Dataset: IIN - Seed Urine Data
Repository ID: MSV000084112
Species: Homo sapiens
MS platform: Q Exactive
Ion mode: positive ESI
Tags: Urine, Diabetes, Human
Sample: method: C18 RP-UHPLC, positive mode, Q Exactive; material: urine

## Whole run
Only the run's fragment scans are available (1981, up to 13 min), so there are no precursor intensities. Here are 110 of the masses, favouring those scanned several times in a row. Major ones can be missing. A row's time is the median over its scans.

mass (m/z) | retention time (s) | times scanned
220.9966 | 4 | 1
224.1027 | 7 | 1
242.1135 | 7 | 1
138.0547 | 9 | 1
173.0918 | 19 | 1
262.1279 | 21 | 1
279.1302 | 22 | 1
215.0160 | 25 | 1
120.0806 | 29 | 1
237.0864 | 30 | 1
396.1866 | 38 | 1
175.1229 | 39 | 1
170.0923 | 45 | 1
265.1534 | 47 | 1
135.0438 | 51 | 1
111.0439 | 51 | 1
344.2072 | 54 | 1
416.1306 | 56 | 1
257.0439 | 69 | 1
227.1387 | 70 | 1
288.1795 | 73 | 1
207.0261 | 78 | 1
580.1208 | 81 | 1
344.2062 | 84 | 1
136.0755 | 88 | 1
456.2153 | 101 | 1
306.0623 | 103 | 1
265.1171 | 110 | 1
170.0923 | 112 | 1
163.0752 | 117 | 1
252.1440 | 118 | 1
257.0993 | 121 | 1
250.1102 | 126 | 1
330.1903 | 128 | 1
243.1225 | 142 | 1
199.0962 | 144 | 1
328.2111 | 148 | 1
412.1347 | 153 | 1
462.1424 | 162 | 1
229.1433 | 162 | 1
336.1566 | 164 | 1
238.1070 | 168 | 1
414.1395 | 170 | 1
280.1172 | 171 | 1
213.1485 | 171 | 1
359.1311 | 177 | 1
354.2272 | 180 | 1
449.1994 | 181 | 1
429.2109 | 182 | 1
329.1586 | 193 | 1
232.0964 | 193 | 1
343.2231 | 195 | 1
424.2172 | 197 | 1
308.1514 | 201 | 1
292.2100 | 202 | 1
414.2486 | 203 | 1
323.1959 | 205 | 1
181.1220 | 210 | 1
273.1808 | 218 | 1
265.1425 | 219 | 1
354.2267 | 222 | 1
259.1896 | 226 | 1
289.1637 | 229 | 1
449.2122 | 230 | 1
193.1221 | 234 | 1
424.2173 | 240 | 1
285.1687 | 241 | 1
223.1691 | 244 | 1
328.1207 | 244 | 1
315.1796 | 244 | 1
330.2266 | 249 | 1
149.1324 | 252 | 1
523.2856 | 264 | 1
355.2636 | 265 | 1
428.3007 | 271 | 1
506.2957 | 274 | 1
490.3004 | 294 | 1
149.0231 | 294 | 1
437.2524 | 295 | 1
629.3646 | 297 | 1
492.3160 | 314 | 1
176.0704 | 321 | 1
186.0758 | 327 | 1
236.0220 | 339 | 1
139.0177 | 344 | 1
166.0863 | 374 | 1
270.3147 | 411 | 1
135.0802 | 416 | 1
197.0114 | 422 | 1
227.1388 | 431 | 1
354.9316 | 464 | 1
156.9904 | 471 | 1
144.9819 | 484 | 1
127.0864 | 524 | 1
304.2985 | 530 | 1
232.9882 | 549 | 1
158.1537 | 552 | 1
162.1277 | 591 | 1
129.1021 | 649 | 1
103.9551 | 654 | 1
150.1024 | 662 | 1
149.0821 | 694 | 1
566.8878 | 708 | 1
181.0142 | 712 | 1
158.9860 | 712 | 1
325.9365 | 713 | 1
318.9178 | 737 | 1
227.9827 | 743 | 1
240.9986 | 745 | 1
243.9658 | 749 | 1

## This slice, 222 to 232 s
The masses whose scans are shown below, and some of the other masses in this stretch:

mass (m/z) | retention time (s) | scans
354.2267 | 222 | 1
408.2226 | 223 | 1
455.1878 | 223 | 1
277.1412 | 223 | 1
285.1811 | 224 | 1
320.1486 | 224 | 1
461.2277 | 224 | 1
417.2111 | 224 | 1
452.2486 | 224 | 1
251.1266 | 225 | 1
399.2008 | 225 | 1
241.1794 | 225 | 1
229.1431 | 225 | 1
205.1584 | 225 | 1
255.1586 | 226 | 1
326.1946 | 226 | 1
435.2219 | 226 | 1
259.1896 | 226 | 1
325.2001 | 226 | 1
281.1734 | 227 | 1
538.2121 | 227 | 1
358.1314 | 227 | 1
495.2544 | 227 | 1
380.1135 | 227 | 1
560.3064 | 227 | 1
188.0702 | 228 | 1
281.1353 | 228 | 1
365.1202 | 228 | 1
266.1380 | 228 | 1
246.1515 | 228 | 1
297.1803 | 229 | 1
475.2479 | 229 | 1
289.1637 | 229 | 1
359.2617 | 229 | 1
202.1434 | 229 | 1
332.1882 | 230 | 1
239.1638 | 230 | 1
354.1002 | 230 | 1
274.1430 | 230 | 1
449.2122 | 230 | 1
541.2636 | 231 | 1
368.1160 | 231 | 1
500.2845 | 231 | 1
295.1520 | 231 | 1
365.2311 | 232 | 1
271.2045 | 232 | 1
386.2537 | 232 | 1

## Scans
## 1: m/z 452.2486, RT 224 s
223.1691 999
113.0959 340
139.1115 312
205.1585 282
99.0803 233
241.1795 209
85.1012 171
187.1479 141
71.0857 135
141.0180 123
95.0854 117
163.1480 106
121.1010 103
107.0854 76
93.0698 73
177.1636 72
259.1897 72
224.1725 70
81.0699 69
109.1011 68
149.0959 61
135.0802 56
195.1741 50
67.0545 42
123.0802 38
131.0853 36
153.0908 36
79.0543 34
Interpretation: Likely formula C20H34O10 ([M+NH4]+, ion C20H38NO10+).
Assigned peaks: m/z 259.1897 C14H27O4+ loss of C6H11NO6; m/z 241.1795 C14H25O3+; m/z 223.1691 C14H23O2+; m/z 205.1585 C14H21O+; m/z 195.1741 C13H23O+; m/z 187.1479 C14H19+; m/z 177.1636 C13H21+; m/z 163.1480 C12H19+; m/z 149.0959 C10H13O+; m/z 141.0180 C6H5O4+; m/z 139.1115 C9H15O+; m/z 135.0802 C9H11O+; m/z 121.1010 C9H13+; m/z 113.0959 C7H13O+; m/z 109.1011 C8H13+; m/z 107.0854 C8H11+; m/z 99.0803 C6H11O+; m/z 95.0854 C7H11+; m/z 93.0698 C7H9+; m/z 85.1012 C6H13+; m/z 81.0699 C6H9+; m/z 71.0857 C5H11+; m/z 67.0545 C5H7+

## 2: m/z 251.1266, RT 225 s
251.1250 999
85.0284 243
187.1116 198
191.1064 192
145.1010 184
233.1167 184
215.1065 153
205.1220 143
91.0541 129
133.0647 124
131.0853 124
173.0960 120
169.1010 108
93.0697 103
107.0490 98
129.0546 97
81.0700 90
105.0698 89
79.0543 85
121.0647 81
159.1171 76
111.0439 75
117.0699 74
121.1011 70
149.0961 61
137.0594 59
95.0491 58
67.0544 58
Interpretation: A weak lead: FA 12:2;O2, C12H20O4, [M+Na]+. Another ion of the same compound would help confirm this.
Assigned peaks: m/z 251.1250 C12H20NaO4+ (precursor); m/z 191.1064 C12H15O2+; m/z 173.0960 C12H13O+; m/z 159.1171 C12H15+; m/z 149.0961 C10H13O+; m/z 145.1010 C11H13+; m/z 137.0594 C8H9O2+; m/z 133.0647 C9H9O+; m/z 131.0853 C10H11+; m/z 129.0546 C6H9O3+ loss of C6H11NaO; m/z 121.1011 C9H13+ loss of C3H7NaO4; m/z 121.0647 C8H9O+; m/z 117.0699 C9H9+; m/z 111.0439 C6H7O2+ loss of C6H13NaO2; m/z 107.0490 C7H7O+; m/z 105.0698 C8H9+; m/z 95.0491 C6H7O+ loss of C6H13NaO3; m/z 93.0697 C7H9+ loss of C5H11NaO4; m/z 91.0541 C7H7+; m/z 85.0284 C4H5O2+ loss of C8H15NaO2; m/z 81.0700 C6H9+ loss of C6H11NaO4; m/z 79.0543 C6H7+ loss of C6H13NaO4; m/z 67.0544 C5H7+ loss of C7H13NaO4

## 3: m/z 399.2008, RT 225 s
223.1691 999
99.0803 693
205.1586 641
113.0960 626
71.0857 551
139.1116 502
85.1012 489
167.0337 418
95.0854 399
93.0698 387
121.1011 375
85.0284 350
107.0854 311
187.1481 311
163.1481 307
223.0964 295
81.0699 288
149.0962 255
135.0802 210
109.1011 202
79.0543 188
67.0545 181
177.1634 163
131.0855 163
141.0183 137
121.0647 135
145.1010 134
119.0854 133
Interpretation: Elutes with scan 1, and the two masses fit one molecule, C20H34O10, as [M+NH4]+ there and [M+H-2H2O]+ here. So this ion is probably C20H31O8+.
Assigned peaks: m/z 223.1691 C14H23O2+ loss of C6H8O6; m/z 223.0964 C12H15O4+ loss of C8H16O4; m/z 205.1586 C14H21O+ loss of C6H10O7; m/z 187.1481 C14H19+; m/z 177.1634 C13H21+; m/z 167.0337 C8H7O4+; m/z 163.1481 C12H19+; m/z 149.0962 C10H13O+; m/z 145.1010 C11H13+; m/z 141.0183 C6H5O4+; m/z 139.1116 C9H15O+; m/z 135.0802 C9H11O+; m/z 131.0855 C10H11+; m/z 121.1011 C9H13+; m/z 121.0647 C8H9O+; m/z 119.0854 C9H11+; m/z 113.0960 C7H13O+; m/z 109.1011 C8H13+; m/z 107.0854 C8H11+; m/z 99.0803 C6H11O+; m/z 95.0854 C7H11+; m/z 93.0698 C7H9+; m/z 85.1012 C6H13+; m/z 85.0284 C4H5O2+; m/z 81.0699 C6H9+; m/z 79.0543 C6H7+; m/z 71.0857 C5H11+; m/z 67.0545 C5H7+

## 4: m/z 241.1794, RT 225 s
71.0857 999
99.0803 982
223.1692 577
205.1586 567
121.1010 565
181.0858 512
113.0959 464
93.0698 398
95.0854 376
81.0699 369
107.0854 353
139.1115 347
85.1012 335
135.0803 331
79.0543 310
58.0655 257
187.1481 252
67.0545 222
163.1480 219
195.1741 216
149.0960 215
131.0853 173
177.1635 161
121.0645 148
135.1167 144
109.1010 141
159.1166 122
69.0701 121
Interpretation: A weak lead: FA 14:2;O, C14H24O3, [M+H]+.
Assigned peaks: m/z 223.1692 C14H23O2+ loss of H2O; m/z 205.1586 C14H21O+ loss of 2 H2O; m/z 195.1741 C13H23O+ loss of CH2O2; m/z 187.1481 C14H19+ loss of 3 H2O; m/z 177.1635 C13H21+ loss of CH2O2 + H2O; m/z 163.1480 C12H19+ loss of C2H6O3; m/z 159.1166 C12H15+; m/z 139.1115 C9H15O+ loss of C5H10O2; m/z 135.1167 C10H15+ loss of C4H10O3; m/z 131.0853 C10H11+; m/z 121.1010 C9H13+ loss of C5H12O3; m/z 121.0645 C8H9O+; m/z 113.0959 C7H13O+ loss of C7H12O2; m/z 109.1010 C8H13+ loss of C6H12O3; m/z 107.0854 C8H11+ loss of C6H14O3; m/z 99.0803 C6H11O+ loss of C8H14O2; m/z 95.0854 C7H11+ loss of C7H14O3; m/z 93.0698 C7H9+ loss of C7H16O3; m/z 85.1012 C6H13+ loss of C8H12O3; m/z 81.0699 C6H9+ loss of C8H16O3; m/z 79.0543 C6H7+ loss of C8H18O3; m/z 71.0857 C5H11+ loss of C9H14O3; m/z 69.0701 C5H9+ loss of C9H16O3; m/z 67.0545 C5H7+ loss of C9H18O3

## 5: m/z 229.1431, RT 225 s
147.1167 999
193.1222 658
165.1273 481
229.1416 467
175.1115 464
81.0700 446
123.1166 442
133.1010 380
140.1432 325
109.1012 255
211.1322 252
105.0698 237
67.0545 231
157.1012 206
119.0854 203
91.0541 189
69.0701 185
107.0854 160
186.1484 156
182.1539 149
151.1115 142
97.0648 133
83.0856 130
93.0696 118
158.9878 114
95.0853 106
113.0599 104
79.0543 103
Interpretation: Likely the lipid FA 12:2;O2 (C12H20O4, [M+H]+).
Assigned peaks: m/z 229.1416 C12H21O4+ (precursor); m/z 211.1322 C12H19O3+ loss of H2O; m/z 193.1222 C12H17O2+ loss of 2 H2O; m/z 175.1115 C12H15O+ loss of 3 H2O; m/z 165.1273 C11H17O+ loss of CH2O2 + H2O; m/z 157.1012 C12H13+; m/z 151.1115 C10H15O+ loss of C2H6O3; m/z 147.1167 C11H15+; m/z 133.1010 C10H13+; m/z 123.1166 C9H15+ loss of C3H6O4; m/z 119.0854 C9H11+; m/z 113.0599 C6H9O2+ loss of C6H12O2; m/z 109.1012 C8H13+ loss of C4H8O4; m/z 107.0854 C8H11+ loss of C4H10O4; m/z 105.0698 C8H9+; m/z 97.0648 C6H9O+ loss of C6H12O3; m/z 95.0853 C7H11+ loss of C5H10O4; m/z 93.0696 C7H9+ loss of C5H12O4; m/z 91.0541 C7H7+; m/z 83.0856 C6H11+ loss of C6H10O4; m/z 81.0700 C6H9+ loss of C6H12O4; m/z 79.0543 C6H7+ loss of C6H14O4; m/z 69.0701 C5H9+ loss of C7H12O4; m/z 67.0545 C5H7+ loss of C7H14O4

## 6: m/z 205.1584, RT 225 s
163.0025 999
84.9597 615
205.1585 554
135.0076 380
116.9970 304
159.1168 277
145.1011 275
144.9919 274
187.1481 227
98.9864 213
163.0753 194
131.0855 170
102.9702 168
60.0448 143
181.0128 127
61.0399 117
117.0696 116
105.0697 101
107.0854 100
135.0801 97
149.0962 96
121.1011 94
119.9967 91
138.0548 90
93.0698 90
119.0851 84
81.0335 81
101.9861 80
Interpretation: Ion formula C14H21O+; adduct and structure open. Some main peaks are unassigned, so the spectrum may be mixed.

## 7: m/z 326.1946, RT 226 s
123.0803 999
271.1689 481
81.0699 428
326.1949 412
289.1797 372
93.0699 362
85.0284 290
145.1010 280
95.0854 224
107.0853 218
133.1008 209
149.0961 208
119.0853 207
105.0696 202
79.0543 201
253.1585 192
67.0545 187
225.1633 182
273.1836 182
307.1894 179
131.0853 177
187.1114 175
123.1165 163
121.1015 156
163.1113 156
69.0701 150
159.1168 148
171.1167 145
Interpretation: Best ion formula, uncertain: C17H28NO5+.
Assigned peaks: m/z 326.1949 C17H28NO5+ (precursor); m/z 171.1167 C13H15+; m/z 163.1113 C11H15O+ loss of C6H13NO4; m/z 159.1168 C12H15+ loss of C5H13NO5; m/z 149.0961 C10H13O+ loss of C7H15NO4; m/z 145.1010 C11H13+ loss of C6H15NO5; m/z 133.1008 C10H13+ loss of C7H15NO5; m/z 131.0853 C10H11+ loss of C7H17NO5; m/z 123.1165 C9H15+; m/z 123.0803 C8H11O+; m/z 121.1015 C9H13+; m/z 119.0853 C9H11+; m/z 107.0853 C8H11+; m/z 105.0696 C8H9+; m/z 95.0854 C7H11+; m/z 93.0699 C7H9+; m/z 85.0284 C4H5O2+; m/z 81.0699 C6H9+; m/z 79.0543 C6H7+; m/z 69.0701 C5H9+; m/z 67.0545 C5H7+

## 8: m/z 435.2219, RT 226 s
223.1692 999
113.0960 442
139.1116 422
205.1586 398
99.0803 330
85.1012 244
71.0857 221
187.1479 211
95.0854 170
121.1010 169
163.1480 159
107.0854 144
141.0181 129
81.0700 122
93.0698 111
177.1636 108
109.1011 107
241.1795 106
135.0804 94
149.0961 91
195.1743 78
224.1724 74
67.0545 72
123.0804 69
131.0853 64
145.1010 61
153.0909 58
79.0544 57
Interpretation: Elutes with scan 1, and the two masses fit one molecule, C20H34O10, as [M+NH4]+ there and [M+H]+ here. So this ion is probably C20H35O10+.
Assigned peaks: m/z 241.1795 C14H25O3+ loss of C6H10O7; m/z 223.1692 C14H23O2+; m/z 205.1586 C14H21O+; m/z 195.1743 C13H23O+; m/z 187.1479 C14H19+; m/z 177.1636 C13H21+; m/z 163.1480 C12H19+; m/z 153.0909 C9H13O2+; m/z 149.0961 C10H13O+; m/z 145.1010 C11H13+; m/z 141.0181 C6H5O4+; m/z 139.1116 C9H15O+; m/z 135.0804 C9H11O+; m/z 131.0853 C10H11+; m/z 123.0804 C8H11O+; m/z 121.1010 C9H13+; m/z 113.0960 C7H13O+; m/z 109.1011 C8H13+; m/z 107.0854 C8H11+; m/z 99.0803 C6H11O+; m/z 95.0854 C7H11+; m/z 93.0698 C7H9+; m/z 85.1012 C6H13+; m/z 81.0700 C6H9+; m/z 79.0544 C6H7+; m/z 71.0857 C5H11+; m/z 67.0545 C5H7+

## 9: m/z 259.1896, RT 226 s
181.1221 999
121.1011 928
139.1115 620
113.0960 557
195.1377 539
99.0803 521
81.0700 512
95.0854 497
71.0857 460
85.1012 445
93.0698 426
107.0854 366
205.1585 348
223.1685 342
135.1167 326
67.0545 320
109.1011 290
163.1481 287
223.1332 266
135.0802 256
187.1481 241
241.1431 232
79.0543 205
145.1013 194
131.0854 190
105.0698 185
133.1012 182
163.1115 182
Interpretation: Likely formula C14H26O4 ([M+H]+, ion C14H27O4+).
Assigned peaks: m/z 223.1685 C14H23O2+ loss of 2 H2O; m/z 205.1585 C14H21O+ loss of 3 H2O; m/z 195.1377 C12H19O2+; m/z 187.1481 C14H19+; m/z 181.1221 C11H17O2+; m/z 163.1481 C12H19+; m/z 163.1115 C11H15O+; m/z 145.1013 C11H13+; m/z 139.1115 C9H15O+ loss of C5H12O3; m/z 135.1167 C10H15+; m/z 135.0802 C9H11O+; m/z 133.1012 C10H13+; m/z 131.0854 C10H11+; m/z 121.1011 C9H13+; m/z 113.0960 C7H13O+ loss of C7H14O3; m/z 109.1011 C8H13+ loss of C6H14O4; m/z 107.0854 C8H11+; m/z 105.0698 C8H9+; m/z 99.0803 C6H11O+ loss of C8H16O3; m/z 95.0854 C7H11+ loss of C7H16O4; m/z 93.0698 C7H9+; m/z 85.1012 C6H13+ loss of C8H14O4; m/z 81.0700 C6H9+ loss of C8H18O4; m/z 79.0543 C6H7+; m/z 71.0857 C5H11+ loss of C9H16O4; m/z 67.0545 C5H7+ loss of C9H20O4

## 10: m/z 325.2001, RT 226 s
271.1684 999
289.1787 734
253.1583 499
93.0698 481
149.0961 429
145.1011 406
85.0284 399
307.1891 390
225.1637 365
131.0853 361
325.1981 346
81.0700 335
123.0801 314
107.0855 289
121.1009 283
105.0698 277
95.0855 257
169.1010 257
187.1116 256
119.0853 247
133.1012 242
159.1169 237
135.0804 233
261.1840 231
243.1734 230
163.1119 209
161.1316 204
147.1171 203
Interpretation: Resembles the [M+H-H2O]+ spectrum of FA 18:2;O3 (m/z 311.2217); the precursor differs by +O -H2. That gives C18H29O5+. Treat the relationship as a lead only.
Assigned peaks: m/z 325.1981 C18H29O5+ (precursor); m/z 307.1891 C18H27O4+ loss of H2O; m/z 289.1787 C18H25O3+ loss of 2 H2O; m/z 271.1684 C18H23O2+ loss of 3 H2O; m/z 253.1583 C18H21O+; m/z 243.1734 C17H23O+; m/z 163.1119 C11H15O+ loss of C7H14O4; m/z 161.1316 C12H17+ loss of C6H12O5; m/z 159.1169 C12H15+ loss of C6H14O5; m/z 149.0961 C10H13O+ loss of C8H16O4; m/z 147.1171 C11H15+ loss of C7H14O5; m/z 145.1011 C11H13+ loss of C7H16O5; m/z 135.0804 C9H11O+ loss of C9H18O4; m/z 133.1012 C10H13+ loss of C8H16O5; m/z 131.0853 C10H11+ loss of C8H18O5; m/z 123.0801 C8H11O+; m/z 121.1009 C9H13+; m/z 119.0853 C9H11+; m/z 107.0855 C8H11+; m/z 105.0698 C8H9+; m/z 95.0855 C7H11+; m/z 93.0698 C7H9+; m/z 81.0700 C6H9+

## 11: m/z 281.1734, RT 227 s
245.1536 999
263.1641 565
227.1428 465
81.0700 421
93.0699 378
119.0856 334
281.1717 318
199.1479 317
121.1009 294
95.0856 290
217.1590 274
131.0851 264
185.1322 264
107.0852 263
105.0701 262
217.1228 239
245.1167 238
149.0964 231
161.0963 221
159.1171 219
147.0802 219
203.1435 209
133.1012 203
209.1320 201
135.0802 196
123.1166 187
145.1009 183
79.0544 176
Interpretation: Losses from the precursor: H2O to 263.1641, 2 H2O to 245.1536, 3 H2O to 227.1428. Fragments with one fitting formula: 159.1171 C12H15+, 149.0964 C10H13O+, 145.1009 C11H13+, 133.1012 C10H13+, 131.0851 C10H11+, 123.1166 C9H15+, 121.1009 C9H13+, 119.0856 C9H11+, 107.0852 C8H11+, 105.0701 C8H9+, 95.0856 C7H11+, 93.0699 C7H9+, 81.0700 C6H9+, 79.0544 C6H7+. Tentative formulas, best first: C10H26N4O3P+, score 0.08. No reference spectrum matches.

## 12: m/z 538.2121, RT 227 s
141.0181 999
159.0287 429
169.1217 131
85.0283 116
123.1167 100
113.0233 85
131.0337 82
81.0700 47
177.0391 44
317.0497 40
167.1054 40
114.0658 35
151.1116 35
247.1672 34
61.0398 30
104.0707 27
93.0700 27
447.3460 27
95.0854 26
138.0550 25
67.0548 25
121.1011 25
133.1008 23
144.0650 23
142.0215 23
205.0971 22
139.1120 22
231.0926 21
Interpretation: Likely formula C22H32O14 ([M+NH4]+, ion C22H36NO14+).
Assigned peaks: m/z 317.0497 C12H13O10+; m/z 177.0391 C6H9O6+; m/z 169.1217 C10H17O2+; m/z 159.0287 C6H7O5+; m/z 141.0181 C6H5O4+; m/z 131.0337 C5H7O4+; m/z 123.1167 C9H15+; m/z 113.0233 C5H5O3+; m/z 85.0283 C4H5O2+; m/z 81.0700 C6H9+

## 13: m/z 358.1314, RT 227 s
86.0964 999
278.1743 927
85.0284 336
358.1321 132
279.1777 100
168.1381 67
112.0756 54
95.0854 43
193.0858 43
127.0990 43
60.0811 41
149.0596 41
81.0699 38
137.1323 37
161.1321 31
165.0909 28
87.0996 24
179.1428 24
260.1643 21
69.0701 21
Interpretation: Tentatively Desmethyltetrahydropiperine sulfate, O=C(CCCCc1ccc(O)c(OS(=O)(=O)O)c1)N1CCCCC1 or a related isomer (C16H23NO6S, [M+H]+).
Ranked candidates for C16H23NO6S [M+H]+: 0.42 Desmethyltetrahydropiperine sulfate, O=C(CCCCc1ccc(O)c(OS(=O)(=O)O)c1)N1CCCCC1; 0.04 O=C(CCCCc1ccc(OS(=O)(=O)O)c(O)c1)N1CCCCC1 (in silico); 0.54 something else
Assigned peaks: m/z 358.1321 C16H24NO6S+ (precursor); m/z 278.1743 C16H24NO3+ loss of SO3; m/z 193.0858 C11H13O3+ loss of C5H11NO3S; m/z 168.1381 C10H18NO+ loss of C6H6O5S; m/z 149.0596 C9H9O2+; m/z 112.0756 C6H10NO+; m/z 95.0854 C7H11+; m/z 86.0964 C5H12N+; m/z 85.0284 C4H5O2+; m/z 60.0811 C3H10N+

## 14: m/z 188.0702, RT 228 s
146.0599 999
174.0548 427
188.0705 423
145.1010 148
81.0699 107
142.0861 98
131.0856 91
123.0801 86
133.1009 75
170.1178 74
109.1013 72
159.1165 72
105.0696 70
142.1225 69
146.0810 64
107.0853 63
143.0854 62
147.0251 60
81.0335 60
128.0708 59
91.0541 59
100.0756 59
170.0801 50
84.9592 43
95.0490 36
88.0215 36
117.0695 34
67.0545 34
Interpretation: Best ion formula, uncertain: C11H10NO2+. Possibly formed in the source.
Assigned peaks: m/z 188.0705 C11H10NO2+ (precursor); m/z 174.0548 C10H8NO2+ loss of CH2; m/z 146.0599 C9H8NO+ loss of C2H2O; m/z 105.0696 C8H9+ loss of C3HNO2; m/z 91.0541 C7H7+ loss of C4H3NO2; m/z 81.0335 C5H5O+ loss of C6H5NO

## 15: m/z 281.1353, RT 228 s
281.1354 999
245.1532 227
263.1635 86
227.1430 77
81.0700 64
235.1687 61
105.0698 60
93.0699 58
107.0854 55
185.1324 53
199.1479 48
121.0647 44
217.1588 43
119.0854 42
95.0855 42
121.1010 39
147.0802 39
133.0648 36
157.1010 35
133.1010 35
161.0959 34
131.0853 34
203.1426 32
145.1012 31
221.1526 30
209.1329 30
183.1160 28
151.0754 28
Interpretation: Best ion formula, uncertain: C13H22NaO5+. Another ion of the same compound would help confirm this.
Assigned peaks: m/z 281.1354 C13H22NaO5+ (precursor); m/z 161.0959 C11H13O+; m/z 157.1010 C12H13+; m/z 151.0754 C9H11O2+; m/z 147.0802 C10H11O+; m/z 145.1012 C11H13+; m/z 133.1010 C10H13+; m/z 133.0648 C9H9O+; m/z 131.0853 C10H11+; m/z 121.1010 C9H13+ loss of C4H9NaO5; m/z 121.0647 C8H9O+; m/z 119.0854 C9H11+; m/z 107.0854 C8H11+ loss of C5H11NaO5; m/z 105.0698 C8H9+; m/z 95.0855 C7H11+ loss of C6H11NaO5; m/z 93.0699 C7H9+ loss of C6H13NaO5; m/z 81.0700 C6H9+

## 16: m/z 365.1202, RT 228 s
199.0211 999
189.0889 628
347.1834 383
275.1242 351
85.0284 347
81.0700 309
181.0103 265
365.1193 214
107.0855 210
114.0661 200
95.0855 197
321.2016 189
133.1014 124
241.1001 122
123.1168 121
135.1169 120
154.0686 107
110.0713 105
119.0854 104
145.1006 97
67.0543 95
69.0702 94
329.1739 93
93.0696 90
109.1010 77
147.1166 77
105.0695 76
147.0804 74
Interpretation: Likely formula C16H22O8 ([M+Na]+, ion C16H22NaO8+).
Assigned peaks: m/z 365.1193 C16H22NaO8+ (precursor); m/z 275.1242 C14H20NaO4+ loss of C2H2O4; m/z 199.0211 C6H8NaO6+ loss of C10H14O2; m/z 189.0889 C10H14NaO2+ loss of C6H8O6; m/z 181.0103 C6H6NaO5+ loss of C10H16O3; m/z 147.1166 C11H15+; m/z 147.0804 C10H11O+; m/z 145.1006 C11H13+; m/z 135.1169 C10H15+; m/z 133.1014 C10H13+; m/z 123.1168 C9H15+; m/z 119.0854 C9H11+; m/z 109.1010 C8H13+; m/z 107.0855 C8H11+; m/z 105.0695 C8H9+; m/z 95.0855 C7H11+; m/z 93.0696 C7H9+; m/z 85.0284 C4H5O2+; m/z 81.0700 C6H9+; m/z 69.0702 C5H9+; m/z 67.0543 C5H7+

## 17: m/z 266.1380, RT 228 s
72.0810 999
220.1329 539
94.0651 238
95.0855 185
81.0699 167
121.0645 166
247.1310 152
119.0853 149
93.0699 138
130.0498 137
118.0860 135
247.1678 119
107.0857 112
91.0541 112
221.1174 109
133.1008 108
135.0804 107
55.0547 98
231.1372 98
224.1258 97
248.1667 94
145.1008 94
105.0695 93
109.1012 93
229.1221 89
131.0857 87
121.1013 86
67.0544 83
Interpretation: Ion formula C14H20NO4+; adduct and structure open. Class: Carboxylic acids and derivatives.
Assigned peaks: m/z 221.1174 C13H17O3+ loss of CH3NO; m/z 220.1329 C13H18NO2+ loss of CH2O2; m/z 145.1008 C11H13+ loss of C3H7NO4; m/z 135.0804 C9H11O+ loss of C5H9NO3; m/z 133.1008 C10H13+ loss of C4H7NO4; m/z 131.0857 C10H11+ loss of C4H9NO4; m/z 130.0498 C5H8NO3+ loss of C9H12O; m/z 121.1013 C9H13+ loss of C5H7NO4; m/z 121.0645 C8H9O+ loss of C6H11NO3; m/z 119.0853 C9H11+ loss of C5H9NO4; m/z 118.0860 C5H12NO2+ loss of C9H8O2; m/z 109.1012 C8H13+ loss of C6H7NO4; m/z 107.0857 C8H11+ loss of C6H9NO4; m/z 105.0695 C8H9+ loss of C6H11NO4; m/z 95.0855 C7H11+ loss of C7H9NO4; m/z 94.0651 C6H8N+ loss of C8H12O4; m/z 93.0699 C7H9+ loss of C7H11NO4; m/z 91.0541 C7H7+ loss of C7H13NO4; m/z 81.0699 C6H9+ loss of C8H11NO4; m/z 72.0810 C4H10N+ loss of C10H10O4; m/z 67.0544 C5H7+ loss of C9H13NO4; m/z 55.0547 C4H7+

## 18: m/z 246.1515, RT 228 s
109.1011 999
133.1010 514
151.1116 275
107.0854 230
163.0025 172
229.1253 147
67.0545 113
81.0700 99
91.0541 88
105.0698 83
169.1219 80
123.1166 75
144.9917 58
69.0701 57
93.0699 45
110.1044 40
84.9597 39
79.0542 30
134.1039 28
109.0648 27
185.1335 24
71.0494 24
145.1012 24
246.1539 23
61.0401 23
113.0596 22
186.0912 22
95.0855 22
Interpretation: Ion formula C12H24NO2S+; adduct and structure open.
Assigned peaks: m/z 246.1539 C12H24NO2S+ (precursor); m/z 229.1253 C12H21O2S+ loss of NH3; m/z 169.1219 C10H17O2+ loss of C2H7NS; m/z 151.1116 C10H15O+; m/z 133.1010 C10H13+; m/z 123.1166 C9H15+ loss of C3H9NO2S; m/z 109.1011 C8H13+ loss of C4H11NO2S; m/z 107.0854 C8H11+; m/z 105.0698 C8H9+; m/z 93.0699 C7H9+; m/z 91.0541 C7H7+; m/z 81.0700 C6H9+ loss of C6H15NO2S; m/z 69.0701 C5H9+ loss of C7H15NO2S; m/z 67.0545 C5H7+ loss of C7H17NO2S

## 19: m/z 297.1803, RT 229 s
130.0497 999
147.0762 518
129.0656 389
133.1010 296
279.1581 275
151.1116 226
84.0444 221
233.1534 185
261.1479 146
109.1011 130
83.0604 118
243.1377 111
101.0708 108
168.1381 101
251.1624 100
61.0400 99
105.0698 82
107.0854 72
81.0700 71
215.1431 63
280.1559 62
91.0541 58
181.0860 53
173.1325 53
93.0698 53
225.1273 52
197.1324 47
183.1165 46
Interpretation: Likely formula C15H24N2O4 ([M+H]+, ion C15H25N2O4+). Class: Carboxylic acids and derivatives.
Assigned peaks: m/z 183.1165 C14H15+; m/z 181.0860 C10H13O3+ loss of C5H12N2O; m/z 173.1325 C13H17+ loss of C2H8N2O4; m/z 168.1381 C10H18NO+ loss of C5H7NO3; m/z 151.1116 C10H15O+ loss of C5H10N2O3; m/z 147.0762 C5H11N2O3+ loss of C10H14O; m/z 133.1010 C10H13+ loss of C5H12N2O4; m/z 130.0497 C5H8NO3+ loss of C10H17NO; m/z 129.0656 C5H9N2O2+ loss of C10H16O2; m/z 109.1011 C8H13+ loss of C7H12N2O4; m/z 107.0854 C8H11+ loss of C7H14N2O4; m/z 105.0698 C8H9+ loss of C7H16N2O4; m/z 101.0708 C4H9N2O+ loss of C11H16O3; m/z 93.0698 C7H9+; m/z 91.0541 C7H7+; m/z 84.0444 C4H6NO+; m/z 83.0604 C4H7N2+; m/z 81.0700 C6H9+

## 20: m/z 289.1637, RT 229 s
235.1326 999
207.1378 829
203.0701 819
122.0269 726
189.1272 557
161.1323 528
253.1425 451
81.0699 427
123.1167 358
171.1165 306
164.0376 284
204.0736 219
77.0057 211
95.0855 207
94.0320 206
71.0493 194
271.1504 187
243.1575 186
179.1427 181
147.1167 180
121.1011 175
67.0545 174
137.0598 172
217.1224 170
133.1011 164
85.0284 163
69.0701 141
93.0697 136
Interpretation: Ion formula C14H25O6+; adduct and structure open. Another ion of the same compound would help confirm this.
Assigned peaks: m/z 253.1425 C14H21O4+ loss of 2 H2O; m/z 235.1326 C14H19O3+ loss of 3 H2O; m/z 217.1224 C14H17O2+; m/z 207.1378 C13H19O2+; m/z 189.1272 C13H17O+; m/z 179.1427 C12H19O+ loss of C2H6O5; m/z 171.1165 C13H15+; m/z 161.1323 C12H17+; m/z 147.1167 C11H15+; m/z 137.0598 C8H9O2+; m/z 133.1011 C10H13+; m/z 123.1167 C9H15+ loss of C5H10O6; m/z 121.1011 C9H13+ loss of C5H12O6; m/z 95.0855 C7H11+ loss of C7H14O6; m/z 93.0697 C7H9+ loss of C7H16O6; m/z 85.0284 C4H5O2+; m/z 81.0699 C6H9+; m/z 71.0493 C4H7O+; m/z 69.0701 C5H9+; m/z 67.0545 C5H7+

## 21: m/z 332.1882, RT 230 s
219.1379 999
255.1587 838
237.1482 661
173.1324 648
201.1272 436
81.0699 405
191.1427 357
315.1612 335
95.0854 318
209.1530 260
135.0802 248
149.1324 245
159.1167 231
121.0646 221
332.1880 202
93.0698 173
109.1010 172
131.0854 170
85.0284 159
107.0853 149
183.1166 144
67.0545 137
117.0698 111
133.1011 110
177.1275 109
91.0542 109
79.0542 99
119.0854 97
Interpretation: Ion formula C16H30NO4S+; adduct and structure open.
Assigned peaks: m/z 332.1880 C16H30NO4S+ (precursor); m/z 315.1612 C16H27O4S+ loss of NH3; m/z 255.1587 C14H23O4+ loss of C2H7NS; m/z 237.1482 C14H21O3+; m/z 219.1379 C14H19O2+; m/z 209.1530 C13H21O2+ loss of C3H9NO2S; m/z 201.1272 C14H17O+; m/z 191.1427 C13H19O+; m/z 183.1166 C14H15+; m/z 177.1275 C12H17O+; m/z 173.1324 C13H17+; m/z 159.1167 C12H15+; m/z 149.1324 C11H17+ loss of C5H13NO4S; m/z 135.0802 C9H11O+; m/z 133.1011 C10H13+; m/z 131.0854 C10H11+; m/z 121.0646 C8H9O+; m/z 119.0854 C9H11+; m/z 117.0698 C9H9+; m/z 109.1010 C8H13+; m/z 107.0853 C8H11+; m/z 95.0854 C7H11+; m/z 93.0698 C7H9+; m/z 91.0542 C7H7+; m/z 85.0284 C4H5O2+; m/z 81.0699 C6H9+; m/z 79.0542 C6H7+; m/z 67.0545 C5H7+

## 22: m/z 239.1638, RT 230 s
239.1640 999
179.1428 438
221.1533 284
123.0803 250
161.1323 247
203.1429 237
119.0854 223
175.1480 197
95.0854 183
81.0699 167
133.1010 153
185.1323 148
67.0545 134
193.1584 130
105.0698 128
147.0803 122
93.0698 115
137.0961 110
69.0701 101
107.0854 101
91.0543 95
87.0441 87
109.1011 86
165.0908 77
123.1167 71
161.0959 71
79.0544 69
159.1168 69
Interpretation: Ion formula C14H23O3+; adduct and structure open.
Assigned peaks: m/z 239.1640 C14H23O3+ (precursor); m/z 221.1533 C14H21O2+ loss of H2O; m/z 203.1429 C14H19O+ loss of 2 H2O; m/z 193.1584 C13H21O+ loss of CH2O2; m/z 185.1323 C14H17+ loss of 3 H2O; m/z 179.1428 C12H19O+ loss of C2H4O2; m/z 175.1480 C13H19+ loss of CH2O2 + H2O; m/z 165.0908 C10H13O2+ loss of C4H10O; m/z 161.1323 C12H17+ loss of C2H6O3; m/z 161.0959 C11H13O+; m/z 159.1168 C12H15+; m/z 137.0961 C9H13O+ loss of C5H10O2; m/z 133.1010 C10H13+ loss of C4H10O3; m/z 123.1167 C9H15+ loss of C5H8O3; m/z 123.0803 C8H11O+ loss of C6H12O2; m/z 119.0854 C9H11+ loss of C5H12O3; m/z 109.1011 C8H13+ loss of C6H10O3; m/z 107.0854 C8H11+ loss of C6H12O3; m/z 105.0698 C8H9+ loss of C6H14O3; m/z 95.0854 C7H11+ loss of C7H12O3; m/z 93.0698 C7H9+ loss of C7H14O3; m/z 91.0543 C7H7+ loss of C7H16O3; m/z 87.0441 C4H7O2+ loss of C10H16O; m/z 81.0699 C6H9+ loss of C8H14O3; m/z 79.0544 C6H7+ loss of C8H16O3; m/z 69.0701 C5H9+ loss of C9H14O3; m/z 67.0545 C5H7+ loss of C9H16O3

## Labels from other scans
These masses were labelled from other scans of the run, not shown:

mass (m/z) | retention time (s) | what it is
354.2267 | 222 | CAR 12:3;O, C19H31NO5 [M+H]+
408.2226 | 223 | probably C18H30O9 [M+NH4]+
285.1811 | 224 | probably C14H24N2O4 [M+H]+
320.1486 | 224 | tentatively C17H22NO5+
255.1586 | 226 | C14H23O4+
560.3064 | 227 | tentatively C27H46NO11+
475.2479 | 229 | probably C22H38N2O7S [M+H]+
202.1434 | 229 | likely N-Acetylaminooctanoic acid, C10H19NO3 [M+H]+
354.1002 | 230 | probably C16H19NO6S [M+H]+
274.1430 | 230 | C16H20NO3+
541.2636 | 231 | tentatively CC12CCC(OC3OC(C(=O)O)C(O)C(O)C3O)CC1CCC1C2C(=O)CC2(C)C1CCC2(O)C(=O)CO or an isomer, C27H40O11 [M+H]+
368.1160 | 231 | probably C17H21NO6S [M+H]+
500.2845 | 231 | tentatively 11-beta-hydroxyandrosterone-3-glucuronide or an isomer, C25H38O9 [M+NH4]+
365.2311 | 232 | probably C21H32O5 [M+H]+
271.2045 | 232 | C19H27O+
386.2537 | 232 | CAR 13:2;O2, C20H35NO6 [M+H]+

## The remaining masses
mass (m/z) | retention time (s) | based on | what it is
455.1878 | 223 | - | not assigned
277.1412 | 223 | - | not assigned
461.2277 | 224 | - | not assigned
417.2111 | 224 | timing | probably [M+H-H2O]+ of the molecule that gives 435.2219 (C20H34O10)
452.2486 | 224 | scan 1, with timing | probably [M+NH4]+ of the molecule that gives 435.2219 (C20H34O10)
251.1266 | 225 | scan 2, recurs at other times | tentatively FA 12:2;O2, C12H20O4 [M+Na]+ (perhaps background, or a peak's tail)
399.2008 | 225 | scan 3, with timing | probably [M+H-2H2O]+ of the molecule that gives 435.2219 (C20H34O10)
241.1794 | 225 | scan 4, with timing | tentatively FA 14:2;O, C14H24O3 [M+H]+, though it may just be [M+H-H2O]+ of the molecule that gives 259.1896 (C14H26O4)
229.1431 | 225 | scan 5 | likely FA 12:2;O2, C12H20O4 [M+H]+
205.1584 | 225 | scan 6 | probably C14H21O+ (the spectrum may be mixed)
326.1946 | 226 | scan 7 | tentatively C17H28NO5+
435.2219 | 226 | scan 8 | probably C20H34O10 [M+H]+
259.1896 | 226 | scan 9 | probably C14H26O4 [M+H]+
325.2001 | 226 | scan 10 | C18H29O5+, in a PEG-type series, so probably a contaminant
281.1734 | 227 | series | probably a PEG-type polymer or detergent, in a series with steps of C2H4O
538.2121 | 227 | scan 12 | probably C22H32O14 [M+NH4]+
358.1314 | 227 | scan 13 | tentatively Desmethyltetrahydropiperine sulfate or an isomer, C16H23NO6S [M+H]+
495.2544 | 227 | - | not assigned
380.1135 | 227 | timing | probably [M+Na]+ of the molecule that gives 358.1314 (tentatively Desmethyltetrahydropiperine sulfate or an isomer)
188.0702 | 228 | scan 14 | tentatively C11H10NO2+
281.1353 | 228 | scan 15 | tentatively C13H22NaO5+
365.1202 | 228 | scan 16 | probably C16H22O8 [M+Na]+
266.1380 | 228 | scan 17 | C14H20NO4+
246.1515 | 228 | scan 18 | C12H24NO2S+
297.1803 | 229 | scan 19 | probably C15H24N2O4 [M+H]+
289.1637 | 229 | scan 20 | probably C14H25O6+
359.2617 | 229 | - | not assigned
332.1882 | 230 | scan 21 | C16H30NO4S+
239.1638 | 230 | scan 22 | C14H23O3+
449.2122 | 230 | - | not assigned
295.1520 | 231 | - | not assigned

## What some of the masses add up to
- At 226 s, 4 masses probably come from one molecule, C20H34O10: 435.2219 [M+H]+, 452.2486 [M+NH4]+, 417.2111 [M+H-H2O]+ and 399.2008 [M+H-2H2O]+.
- At 227 s, 2 masses probably come from one molecule, tentatively Desmethyltetrahydropiperine sulfate or an isomer (C16H23NO6S): 358.1314 [M+H]+ and 380.1135 [M+Na]+.